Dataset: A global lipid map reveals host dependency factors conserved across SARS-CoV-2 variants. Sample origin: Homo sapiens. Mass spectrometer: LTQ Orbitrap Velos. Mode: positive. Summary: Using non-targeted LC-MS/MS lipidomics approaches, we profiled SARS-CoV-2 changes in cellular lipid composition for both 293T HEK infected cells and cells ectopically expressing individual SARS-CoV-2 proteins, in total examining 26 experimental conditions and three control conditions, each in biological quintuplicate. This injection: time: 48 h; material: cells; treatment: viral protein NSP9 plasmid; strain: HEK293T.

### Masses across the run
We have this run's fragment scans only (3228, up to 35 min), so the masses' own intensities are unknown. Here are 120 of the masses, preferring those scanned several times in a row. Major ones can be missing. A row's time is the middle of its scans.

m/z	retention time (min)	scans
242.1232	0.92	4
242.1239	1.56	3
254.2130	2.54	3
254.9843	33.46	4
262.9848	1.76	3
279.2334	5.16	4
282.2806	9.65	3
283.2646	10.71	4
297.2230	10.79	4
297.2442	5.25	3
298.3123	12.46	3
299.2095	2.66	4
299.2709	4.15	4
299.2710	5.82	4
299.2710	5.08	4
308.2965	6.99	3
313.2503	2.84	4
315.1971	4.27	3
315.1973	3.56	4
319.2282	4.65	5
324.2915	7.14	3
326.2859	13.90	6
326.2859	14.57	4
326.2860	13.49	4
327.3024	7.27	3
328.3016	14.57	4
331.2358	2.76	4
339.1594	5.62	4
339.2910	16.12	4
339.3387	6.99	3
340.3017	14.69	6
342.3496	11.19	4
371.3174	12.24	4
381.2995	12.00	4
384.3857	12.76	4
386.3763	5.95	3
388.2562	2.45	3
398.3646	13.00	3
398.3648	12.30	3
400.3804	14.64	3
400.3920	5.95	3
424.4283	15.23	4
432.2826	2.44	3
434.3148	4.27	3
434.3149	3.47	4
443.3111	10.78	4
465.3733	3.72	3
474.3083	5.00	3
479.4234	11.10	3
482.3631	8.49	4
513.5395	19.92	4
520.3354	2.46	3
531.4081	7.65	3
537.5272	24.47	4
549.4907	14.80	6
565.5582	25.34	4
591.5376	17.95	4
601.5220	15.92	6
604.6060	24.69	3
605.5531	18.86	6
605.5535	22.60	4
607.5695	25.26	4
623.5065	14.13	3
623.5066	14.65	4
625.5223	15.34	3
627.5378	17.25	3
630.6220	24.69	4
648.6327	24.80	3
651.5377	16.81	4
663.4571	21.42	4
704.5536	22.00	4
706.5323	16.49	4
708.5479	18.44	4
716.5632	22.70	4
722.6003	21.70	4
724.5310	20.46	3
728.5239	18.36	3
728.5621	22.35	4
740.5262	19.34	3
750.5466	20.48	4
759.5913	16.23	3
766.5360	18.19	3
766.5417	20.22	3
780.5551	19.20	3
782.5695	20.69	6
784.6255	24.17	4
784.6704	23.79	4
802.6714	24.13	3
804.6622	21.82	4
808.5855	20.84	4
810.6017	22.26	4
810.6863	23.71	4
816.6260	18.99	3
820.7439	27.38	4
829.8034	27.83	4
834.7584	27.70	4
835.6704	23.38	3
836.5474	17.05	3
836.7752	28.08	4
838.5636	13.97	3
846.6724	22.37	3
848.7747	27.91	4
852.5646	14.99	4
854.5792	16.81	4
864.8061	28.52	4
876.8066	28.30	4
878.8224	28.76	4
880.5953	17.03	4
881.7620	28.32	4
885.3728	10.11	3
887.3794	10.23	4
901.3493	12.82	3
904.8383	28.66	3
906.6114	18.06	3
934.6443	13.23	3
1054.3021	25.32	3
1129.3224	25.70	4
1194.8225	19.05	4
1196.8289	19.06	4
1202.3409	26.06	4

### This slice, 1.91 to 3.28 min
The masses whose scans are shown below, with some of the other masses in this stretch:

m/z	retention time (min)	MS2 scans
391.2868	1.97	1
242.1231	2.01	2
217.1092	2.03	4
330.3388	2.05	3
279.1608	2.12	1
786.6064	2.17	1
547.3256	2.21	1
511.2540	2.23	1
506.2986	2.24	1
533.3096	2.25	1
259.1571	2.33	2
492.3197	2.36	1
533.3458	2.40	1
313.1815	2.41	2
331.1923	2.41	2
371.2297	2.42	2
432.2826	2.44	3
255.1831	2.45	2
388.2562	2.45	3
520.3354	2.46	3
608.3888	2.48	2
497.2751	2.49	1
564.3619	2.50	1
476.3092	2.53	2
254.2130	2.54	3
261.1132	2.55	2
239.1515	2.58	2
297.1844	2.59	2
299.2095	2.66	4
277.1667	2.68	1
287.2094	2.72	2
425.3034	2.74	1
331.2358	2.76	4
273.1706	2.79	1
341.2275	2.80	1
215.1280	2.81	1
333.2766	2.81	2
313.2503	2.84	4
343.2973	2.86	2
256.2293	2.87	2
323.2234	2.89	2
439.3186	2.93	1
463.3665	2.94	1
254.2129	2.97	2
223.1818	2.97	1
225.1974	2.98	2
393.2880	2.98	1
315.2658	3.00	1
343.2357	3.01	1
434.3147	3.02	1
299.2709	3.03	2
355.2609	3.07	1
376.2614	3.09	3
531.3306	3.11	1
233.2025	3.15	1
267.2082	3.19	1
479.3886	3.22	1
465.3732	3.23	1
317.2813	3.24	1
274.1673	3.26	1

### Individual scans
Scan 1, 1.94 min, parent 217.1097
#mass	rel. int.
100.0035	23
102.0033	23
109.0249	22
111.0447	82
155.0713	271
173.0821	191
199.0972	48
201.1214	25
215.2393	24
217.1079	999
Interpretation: Small ions: 173.0821 C8H13O4+, 155.0713 C8H11O3+. No formula scored well. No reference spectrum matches.

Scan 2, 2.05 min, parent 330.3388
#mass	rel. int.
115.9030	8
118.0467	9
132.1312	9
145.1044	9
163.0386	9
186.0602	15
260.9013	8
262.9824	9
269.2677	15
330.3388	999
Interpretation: Tentative composition C20H44NO2+.

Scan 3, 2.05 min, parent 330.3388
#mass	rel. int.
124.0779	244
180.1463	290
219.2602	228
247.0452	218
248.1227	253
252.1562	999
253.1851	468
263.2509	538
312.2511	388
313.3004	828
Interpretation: Tentative composition C20H44NO2+. Much of the strong signal is not assigned to this ion.

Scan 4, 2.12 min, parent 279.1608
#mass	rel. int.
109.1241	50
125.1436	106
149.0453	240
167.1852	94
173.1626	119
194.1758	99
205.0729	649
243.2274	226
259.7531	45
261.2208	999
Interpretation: Tentative composition C16H23O4+. A better scan would help confirm this. Much of the strong signal is not assigned to this ion.

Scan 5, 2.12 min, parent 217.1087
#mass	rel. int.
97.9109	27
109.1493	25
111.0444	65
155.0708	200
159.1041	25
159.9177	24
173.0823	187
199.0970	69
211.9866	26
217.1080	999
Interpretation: Mass differences fit H2O to 199.0970. Tentative formulas, best first: C10H17O5+ 0.84. Top candidate: [M+H]+ of C10H16O5. Assuming C10H17O5+: assigned ions: 199.0970 C10H15O4+, 173.0823 C8H13O4+, 155.0708 C8H11O3+, 111.0444 C6H7O2+. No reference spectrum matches.

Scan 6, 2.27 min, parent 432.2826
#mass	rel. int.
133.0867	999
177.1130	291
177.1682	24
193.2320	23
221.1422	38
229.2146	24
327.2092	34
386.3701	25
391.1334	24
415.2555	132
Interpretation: Best structure, with high confidence: Nonaethylene glycol, OCCOCCOCCOCCOCCOCCOCCOCCOCCO (C18H38O10, [M+NH4]+). Estimated probability 0.91.
Assigned peaks: m/z 133.0867 C6H13O3+ from *CCOCCOCCO | m/z 177.1130 C8H17O4+ from *CCOCCOCCOCCO | m/z 415.2555 C18H39O10+ loss of NH3
Structure candidates for C18H38O10 [M+NH4]+, most likely first: Nonaethylene glycol, OCCOCCOCCOCCOCCOCCOCCOCCOCCO: 91% | not listed: 9%

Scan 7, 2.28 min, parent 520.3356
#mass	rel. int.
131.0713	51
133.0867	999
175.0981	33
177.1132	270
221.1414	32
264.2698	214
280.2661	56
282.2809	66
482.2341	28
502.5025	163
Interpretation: Ion formula C22H50NO12+; adduct and structure open. Estimated probability 0.98. Class: Organooxygen compounds.
Assigned peaks: m/z 131.0713 C6H11O3+ | m/z 133.0867 C6H13O3+ | m/z 177.1132 C8H17O4+ | m/z 264.2698 C18H34N+ | m/z 280.2661 C18H34NO+ | m/z 282.2809 C18H36NO+

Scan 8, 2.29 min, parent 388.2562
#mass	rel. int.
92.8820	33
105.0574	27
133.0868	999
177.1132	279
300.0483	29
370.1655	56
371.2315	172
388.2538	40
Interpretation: Best structure, with high confidence: Octaethylene glycol, OCCOCCOCCOCCOCCOCCOCCOCCO (C16H34O9, [M+NH4]+). Estimated probability 0.90. Class: Organooxygen compounds.
Assigned peaks: m/z 133.0868 C6H13O3+ from *CCOCCOCCO | m/z 177.1132 C8H17O4+ from *CCOCCOCCOCCO | m/z 388.2538 C16H38NO9+ precursor
Structure candidates for C16H34O9 [M+NH4]+, most likely first: Octaethylene glycol, OCCOCCOCCOCCOCCOCCOCCOCCO: 90% | not listed: 10%

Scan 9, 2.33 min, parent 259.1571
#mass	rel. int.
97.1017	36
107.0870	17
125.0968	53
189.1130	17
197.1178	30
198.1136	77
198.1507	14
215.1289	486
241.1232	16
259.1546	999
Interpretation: Small ions: 125.0968 C8H13O+, 97.1017 C7H13+. No formula scored well. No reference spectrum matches.

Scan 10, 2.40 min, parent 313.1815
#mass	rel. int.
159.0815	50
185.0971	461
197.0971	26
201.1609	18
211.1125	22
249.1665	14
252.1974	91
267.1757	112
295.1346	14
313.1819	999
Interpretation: Ion formula C20H25O3+; adduct and structure open. Estimated probability 1.00.
Assigned peaks: m/z 159.0815 C11H11O+ | m/z 185.0971 C13H13O+ | m/z 197.0971 C14H13O+ | m/z 211.1125 C15H15O+ | m/z 267.1757 C19H23O+ loss of CH2O2 | m/z 313.1819 C20H25O3+ precursor

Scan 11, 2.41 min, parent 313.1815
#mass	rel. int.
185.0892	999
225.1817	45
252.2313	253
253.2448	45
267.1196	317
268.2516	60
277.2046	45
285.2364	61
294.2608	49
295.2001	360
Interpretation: Ion formula C20H25O3+; adduct and structure open. A better scan would help confirm this. Much of the strong signal is not assigned to this ion.

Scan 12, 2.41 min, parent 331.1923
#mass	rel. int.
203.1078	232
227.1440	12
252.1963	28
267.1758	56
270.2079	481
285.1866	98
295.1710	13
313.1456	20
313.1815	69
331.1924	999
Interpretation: Ion formula C20H27O4+; adduct and structure open.

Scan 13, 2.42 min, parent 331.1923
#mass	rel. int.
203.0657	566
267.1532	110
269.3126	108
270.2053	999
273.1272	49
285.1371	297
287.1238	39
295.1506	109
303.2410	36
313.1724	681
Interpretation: Ion formula C20H27O4+; adduct and structure open. A better scan would help confirm this. Much of the strong signal is not assigned to this ion.

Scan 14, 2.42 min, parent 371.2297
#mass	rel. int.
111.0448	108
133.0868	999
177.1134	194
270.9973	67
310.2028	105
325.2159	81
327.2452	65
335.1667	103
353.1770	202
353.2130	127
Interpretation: Elutes with scan 8, and together they fit one molecule, C16H34O9, as [M+NH4]+ there and [M+H]+ here. So this ion is probably C16H35O9+.
Assigned peaks: m/z 111.0448 C6H7O2+ | m/z 133.0868 C6H13O3+ | m/z 177.1134 C8H17O4+

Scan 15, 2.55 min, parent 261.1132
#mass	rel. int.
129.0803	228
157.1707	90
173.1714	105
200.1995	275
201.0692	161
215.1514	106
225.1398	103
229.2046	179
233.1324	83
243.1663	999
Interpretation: No formula scored well. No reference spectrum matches.

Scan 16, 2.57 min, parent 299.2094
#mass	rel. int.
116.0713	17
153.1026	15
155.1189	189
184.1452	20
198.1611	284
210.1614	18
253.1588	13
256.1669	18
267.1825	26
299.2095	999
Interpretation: Tentative formulas, best first: C14H27N4O3+ 0.75. Top candidate: [M+H]+ of C14H26N4O3. Assuming C14H27N4O3+: assigned product ions: 267.1825 C13H23N4O2+, 256.1669 C12H22N3O3+, 210.1614 C11H20N3O+, 198.1611 C10H20N3O+, 184.1452 C9H18N3O+, 155.1189 C8H15N2O+, 153.1026 C8H13N2O+, 116.0713 C5H10NO2+. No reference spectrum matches.

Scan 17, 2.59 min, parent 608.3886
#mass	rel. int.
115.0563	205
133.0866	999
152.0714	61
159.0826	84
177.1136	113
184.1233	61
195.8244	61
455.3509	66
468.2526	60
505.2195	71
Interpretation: Likely HO-PEG13-OH, OCCOCCOCCOCCOCCOCCOCCOCCOCCOCCOCCOCCOCCO (C26H54O14, [M+NH4]+). Estimated probability 0.78. Class: Organooxygen compounds.
Assigned peaks: m/z 133.0866 C6H13O3+ from *CCOCCOCCO | m/z 152.0714 C8H10NO2+ | m/z 177.1136 C8H17O4+ from *CCOCCOCCOCCO
Structure candidates for C26H54O14 [M+NH4]+, most likely first: HO-PEG13-OH, OCCOCCOCCOCCOCCOCCOCCOCCOCCOCCOCCOCCOCCO: 78% | not listed: 22%

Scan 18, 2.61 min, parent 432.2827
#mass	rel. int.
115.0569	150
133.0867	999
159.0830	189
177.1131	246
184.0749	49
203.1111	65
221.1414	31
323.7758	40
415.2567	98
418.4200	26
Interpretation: Likely Nonaethylene glycol, OCCOCCOCCOCCOCCOCCOCCOCCOCCO (C18H38O10, [M+NH4]+). Estimated probability 0.78. Class: Organooxygen compounds.
Assigned peaks: m/z 133.0867 C6H13O3+ from *CCOCCOCCO | m/z 177.1131 C8H17O4+ from *CCOCCOCCOCCO | m/z 415.2567 C18H39O10+ loss of NH3
Structure candidates for C18H38O10 [M+NH4]+, most likely first: Nonaethylene glycol, OCCOCCOCCOCCOCCOCCOCCOCCOCCO: 78% | not listed: 22%

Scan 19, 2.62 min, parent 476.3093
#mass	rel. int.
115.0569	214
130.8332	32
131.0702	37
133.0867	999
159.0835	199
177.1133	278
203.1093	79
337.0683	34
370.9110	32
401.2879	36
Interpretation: Best structure, with high confidence: decaethylene glycol, OCCOCCOCCOCCOCCOCCOCCOCCOCCOCCO (C20H42O11, [M+NH4]+). Estimated probability 0.90.
Assigned peaks: m/z 133.0867 C6H13O3+ from *CCOCCOCCO | m/z 177.1133 C8H17O4+ from *CCOCCOCCOCCO
Structure candidates for C20H42O11 [M+NH4]+, most likely first: decaethylene glycol, OCCOCCOCCOCCOCCOCCOCCOCCOCCOCCO: 90% | not listed: 10%

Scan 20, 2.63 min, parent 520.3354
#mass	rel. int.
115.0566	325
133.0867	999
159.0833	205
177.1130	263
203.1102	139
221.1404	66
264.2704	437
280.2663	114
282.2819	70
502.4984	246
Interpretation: Ion formula C22H50NO12+; adduct and structure open. Estimated probability 0.99. Class: Organooxygen compounds.
Assigned peaks: m/z 133.0867 C6H13O3+ | m/z 177.1130 C8H17O4+ | m/z 221.1404 C10H21O5+ | m/z 264.2704 C18H34N+

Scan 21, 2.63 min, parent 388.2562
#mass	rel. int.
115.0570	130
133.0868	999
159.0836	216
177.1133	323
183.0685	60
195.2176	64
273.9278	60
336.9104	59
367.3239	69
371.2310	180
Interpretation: Likely Octaethylene glycol, OCCOCCOCCOCCOCCOCCOCCOCCO (C16H34O9, [M+NH4]+). A better scan would help confirm this. Estimated probability 0.72.
Assigned peaks: m/z 133.0868 C6H13O3+ from *CCOCCOCCO | m/z 177.1133 C8H17O4+ from *CCOCCOCCOCCO | m/z 371.2310 C16H35O9+ loss of NH3
Structure candidates for C16H34O9 [M+NH4]+, most likely first: Octaethylene glycol, OCCOCCOCCOCCOCCOCCOCCOCCO: 72% | not listed: 28%

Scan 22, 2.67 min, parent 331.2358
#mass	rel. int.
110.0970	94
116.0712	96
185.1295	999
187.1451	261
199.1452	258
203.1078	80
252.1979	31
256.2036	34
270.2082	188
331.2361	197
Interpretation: Tentative formulas, best first: C15H31N4O4+ 0.88. Top candidate: [M+H]+ of C15H30N4O4. Assuming C15H31N4O4+: assigned ions: 199.1452 C10H19N2O2+, 187.1451 C9H19N2O2+, 185.1295 C9H17N2O2+, 116.0712 C5H10NO2+, 110.0970 C7H12N+. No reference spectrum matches.

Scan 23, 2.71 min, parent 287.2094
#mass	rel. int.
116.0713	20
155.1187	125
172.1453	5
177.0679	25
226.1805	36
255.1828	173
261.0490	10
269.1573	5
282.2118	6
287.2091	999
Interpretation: Mass differences fit CH4O to 255.1828. Tentative formulas, best first: C13H27N4O3+ 0.62. Top candidate: [M+H]+ of C13H26N4O3. Assuming C13H27N4O3+: peaks explained: 255.1828 C12H23N4O2+, 155.1187 C8H15N2O+, 116.0713 C5H10NO2+. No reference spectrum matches.

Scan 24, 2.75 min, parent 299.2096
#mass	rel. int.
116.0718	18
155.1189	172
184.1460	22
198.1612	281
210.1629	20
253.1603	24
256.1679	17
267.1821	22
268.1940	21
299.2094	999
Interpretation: Tentative formulas, best first: C14H27N4O3+ 0.51. Top candidate: [M+H]+ of C14H26N4O3. Assuming C14H27N4O3+: assigned ions: 267.1821 C13H23N4O2+, 256.1679 C12H22N3O3+, 198.1612 C10H20N3O+, 184.1460 C9H18N3O+, 155.1189 C8H15N2O+, 116.0718 C5H10NO2+. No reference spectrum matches.

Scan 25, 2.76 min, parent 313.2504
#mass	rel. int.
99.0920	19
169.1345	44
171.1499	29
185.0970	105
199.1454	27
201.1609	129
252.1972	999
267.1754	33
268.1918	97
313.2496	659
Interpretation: C17H33N2O3+ fits the precursor's mass; [M+H]+ of C17H32N2O3. Structure not assigned.
Assigned peaks: m/z 169.1345 C9H17N2O+ | m/z 201.1609 C10H21N2O2+ | m/z 252.1972 C15H26NO2+ loss of C2H7NO | m/z 268.1918 C15H26NO3+ loss of C2H7N | m/z 313.2496 C17H33N2O3+ precursor

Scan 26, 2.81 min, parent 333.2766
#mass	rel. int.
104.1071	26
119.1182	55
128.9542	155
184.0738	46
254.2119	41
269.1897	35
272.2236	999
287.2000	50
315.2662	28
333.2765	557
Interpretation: Tentative formulas, best first: C17H37N2O4+ 0.78. Top candidate: [M+H]+ of C17H36N2O4. Assuming C17H37N2O4+: peaks explained: 272.2236 C15H30NO3+, 119.1182 C5H15N2O+. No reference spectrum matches.

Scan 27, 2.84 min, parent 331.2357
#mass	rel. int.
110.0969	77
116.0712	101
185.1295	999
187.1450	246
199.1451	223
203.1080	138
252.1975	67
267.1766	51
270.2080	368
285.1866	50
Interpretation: Tentative formulas, best first: C15H31N4O4+ 0.55. Top candidate: [M+H]+ of C15H30N4O4. Assuming C15H31N4O4+: peaks explained: 199.1451 C10H19N2O2+, 187.1450 C9H19N2O2+, 185.1295 C9H17N2O2+, 116.0712 C5H10NO2+, 110.0969 C7H12N+. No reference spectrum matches.

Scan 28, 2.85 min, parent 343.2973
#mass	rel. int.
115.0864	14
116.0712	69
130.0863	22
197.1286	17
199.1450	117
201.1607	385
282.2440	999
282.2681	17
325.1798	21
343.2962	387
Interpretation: Tentative composition C19H39N2O3+. Estimated probability 0.73.
Assigned peaks: m/z 116.0712 C5H10NO2+ | m/z 199.1450 C10H19N2O2+ | m/z 201.1607 C10H21N2O2+ | m/z 282.2440 C17H32NO2+ loss of C2H7NO | m/z 343.2962 C19H39N2O3+ precursor

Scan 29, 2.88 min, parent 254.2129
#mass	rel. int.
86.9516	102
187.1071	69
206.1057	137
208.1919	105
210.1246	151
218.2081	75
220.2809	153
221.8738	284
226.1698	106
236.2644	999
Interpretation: Tentative composition C15H28NO2+. Much of the strong signal is not assigned to this ion.

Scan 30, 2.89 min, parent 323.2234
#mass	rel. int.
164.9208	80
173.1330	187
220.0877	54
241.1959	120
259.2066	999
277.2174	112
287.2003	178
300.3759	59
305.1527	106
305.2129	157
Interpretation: Mass differences fit H2O to 305.2129, CH2O2 to 277.2174, CH2O2 + H2O to 259.2066. Tentative formulas, best first: C19H31O4+ 0.93. Top candidate: [M+H]+ of C19H30O4. Assuming C19H31O4+: assigned product ions: 305.2129 C19H29O3+, 277.2174 C18H29O2+, 259.2066 C18H27O+, 241.1959 C18H25+, 173.1330 C13H17+. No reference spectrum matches.

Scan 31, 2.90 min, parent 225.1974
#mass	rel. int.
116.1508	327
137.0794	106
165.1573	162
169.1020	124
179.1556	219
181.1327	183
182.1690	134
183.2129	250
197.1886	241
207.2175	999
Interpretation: Mass differences fit C2H6O to 179.1556. No formula scored well. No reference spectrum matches.

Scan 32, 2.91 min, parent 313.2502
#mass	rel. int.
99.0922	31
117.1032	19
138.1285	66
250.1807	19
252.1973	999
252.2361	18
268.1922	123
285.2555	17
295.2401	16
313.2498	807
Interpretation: Formula only (level 4): C17H32N2O3, [M+H]+.
Assigned peaks: m/z 138.1285 C9H16N+ | m/z 252.1973 C15H26NO2+ loss of C2H7NO | m/z 268.1922 C15H26NO3+ loss of C2H7N | m/z 313.2498 C17H33N2O3+ precursor

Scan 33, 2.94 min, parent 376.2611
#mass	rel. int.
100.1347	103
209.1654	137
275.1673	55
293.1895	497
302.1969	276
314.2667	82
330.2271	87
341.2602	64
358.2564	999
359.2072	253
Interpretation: Tentative composition C21H34N3O3+. This ion alone may not settle the call. Much of the strong signal is not assigned to this ion.

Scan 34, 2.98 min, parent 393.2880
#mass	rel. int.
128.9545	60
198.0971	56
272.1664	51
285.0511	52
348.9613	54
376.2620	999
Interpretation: Tentative composition C21H37N4O3+. Estimated probability 0.78.
Assigned peaks: m/z 376.2620 C21H34N3O3+ loss of NH3

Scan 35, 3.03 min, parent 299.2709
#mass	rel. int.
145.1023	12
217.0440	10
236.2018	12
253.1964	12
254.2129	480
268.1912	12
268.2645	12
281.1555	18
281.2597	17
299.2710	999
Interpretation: Likely formula C17H34N2O2 ([M+H]+, ion C17H35N2O2+). Estimated probability 0.80.
Assigned peaks: m/z 254.2129 C15H28NO2+ loss of C2H7N | m/z 299.2710 C17H35N2O2+ precursor

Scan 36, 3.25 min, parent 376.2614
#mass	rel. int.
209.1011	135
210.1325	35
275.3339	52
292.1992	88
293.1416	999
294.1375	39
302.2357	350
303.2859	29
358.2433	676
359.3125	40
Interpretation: Tentative composition C21H34N3O3+. This ion alone may not settle the call. Much of the strong signal is not assigned to this ion.

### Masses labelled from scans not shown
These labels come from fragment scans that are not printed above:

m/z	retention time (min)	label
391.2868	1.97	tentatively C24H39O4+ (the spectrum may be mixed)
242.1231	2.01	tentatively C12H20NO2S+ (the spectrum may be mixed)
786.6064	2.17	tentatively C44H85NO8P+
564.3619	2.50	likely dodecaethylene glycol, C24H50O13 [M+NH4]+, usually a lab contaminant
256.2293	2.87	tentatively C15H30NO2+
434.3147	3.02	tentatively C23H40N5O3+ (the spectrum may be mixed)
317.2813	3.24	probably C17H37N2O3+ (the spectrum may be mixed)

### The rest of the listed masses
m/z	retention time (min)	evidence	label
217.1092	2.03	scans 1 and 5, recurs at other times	not assigned (perhaps background, or a peak's tail)
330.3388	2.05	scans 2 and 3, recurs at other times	tentatively C20H44NO2+ (perhaps background, or a peak's tail)
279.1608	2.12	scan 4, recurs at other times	tentatively C16H23O4+ (the spectrum may be mixed) (perhaps background, or a peak's tail)
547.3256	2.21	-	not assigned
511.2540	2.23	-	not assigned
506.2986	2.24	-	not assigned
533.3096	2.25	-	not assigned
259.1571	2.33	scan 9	not assigned
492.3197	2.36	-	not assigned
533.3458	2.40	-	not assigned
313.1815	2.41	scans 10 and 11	C20H25O3+
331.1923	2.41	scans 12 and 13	probably C20H27O4+
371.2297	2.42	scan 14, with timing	probably [M+H]+ of the molecule that gives 388.2562 (Octaethylene glycol), usually a lab contaminant
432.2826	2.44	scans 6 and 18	Nonaethylene glycol, C18H38O10 [M+NH4]+, usually a lab contaminant
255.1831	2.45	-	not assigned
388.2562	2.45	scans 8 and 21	Octaethylene glycol, C16H34O9 [M+NH4]+, usually a lab contaminant
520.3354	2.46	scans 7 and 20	C22H50NO12+, in a PEG-type series, so probably a contaminant
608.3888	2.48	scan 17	likely HO-PEG13-OH, C26H54O14 [M+NH4]+, usually a lab contaminant
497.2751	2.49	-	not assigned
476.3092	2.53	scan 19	decaethylene glycol, C20H42O11 [M+NH4]+, usually a lab contaminant
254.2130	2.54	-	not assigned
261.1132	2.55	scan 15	not assigned
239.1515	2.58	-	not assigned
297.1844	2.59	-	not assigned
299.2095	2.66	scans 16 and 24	not assigned
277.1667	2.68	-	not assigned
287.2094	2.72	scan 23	not assigned
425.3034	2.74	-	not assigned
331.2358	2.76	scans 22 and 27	not assigned
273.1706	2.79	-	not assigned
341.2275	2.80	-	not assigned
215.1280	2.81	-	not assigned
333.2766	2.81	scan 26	not assigned
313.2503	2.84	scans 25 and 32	probably C17H32N2O3 [M+H]+
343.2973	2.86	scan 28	tentatively C19H39N2O3+
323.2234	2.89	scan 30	not assigned
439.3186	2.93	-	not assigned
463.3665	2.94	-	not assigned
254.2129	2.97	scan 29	tentatively C15H28NO2+ (the spectrum may be mixed)
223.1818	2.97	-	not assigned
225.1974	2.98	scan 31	not assigned
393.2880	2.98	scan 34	tentatively C21H37N4O3+
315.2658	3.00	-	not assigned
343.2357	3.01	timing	probably [M+2Na-H]+ of the molecule that gives 299.2709 (C17H34N2O2)
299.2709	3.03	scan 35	probably C17H34N2O2 [M+H]+
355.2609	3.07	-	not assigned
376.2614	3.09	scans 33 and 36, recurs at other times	tentatively C21H34N3O3+ (the spectrum may be mixed) (perhaps background, or a peak's tail)
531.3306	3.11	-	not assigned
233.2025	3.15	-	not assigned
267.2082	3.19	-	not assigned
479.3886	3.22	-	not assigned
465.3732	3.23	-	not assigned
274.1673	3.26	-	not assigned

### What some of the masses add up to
- At 2.45 min, 2 masses probably come from one molecule, Octaethylene glycol (C16H34O9), usually a lab contaminant: 388.2562 [M+NH4]+ and 371.2297 [M+H]+.
- At 3.03 min, 2 masses probably come from one molecule, C17H34N2O2: 299.2709 [M+H]+ and 343.2357 [M+2Na-H]+.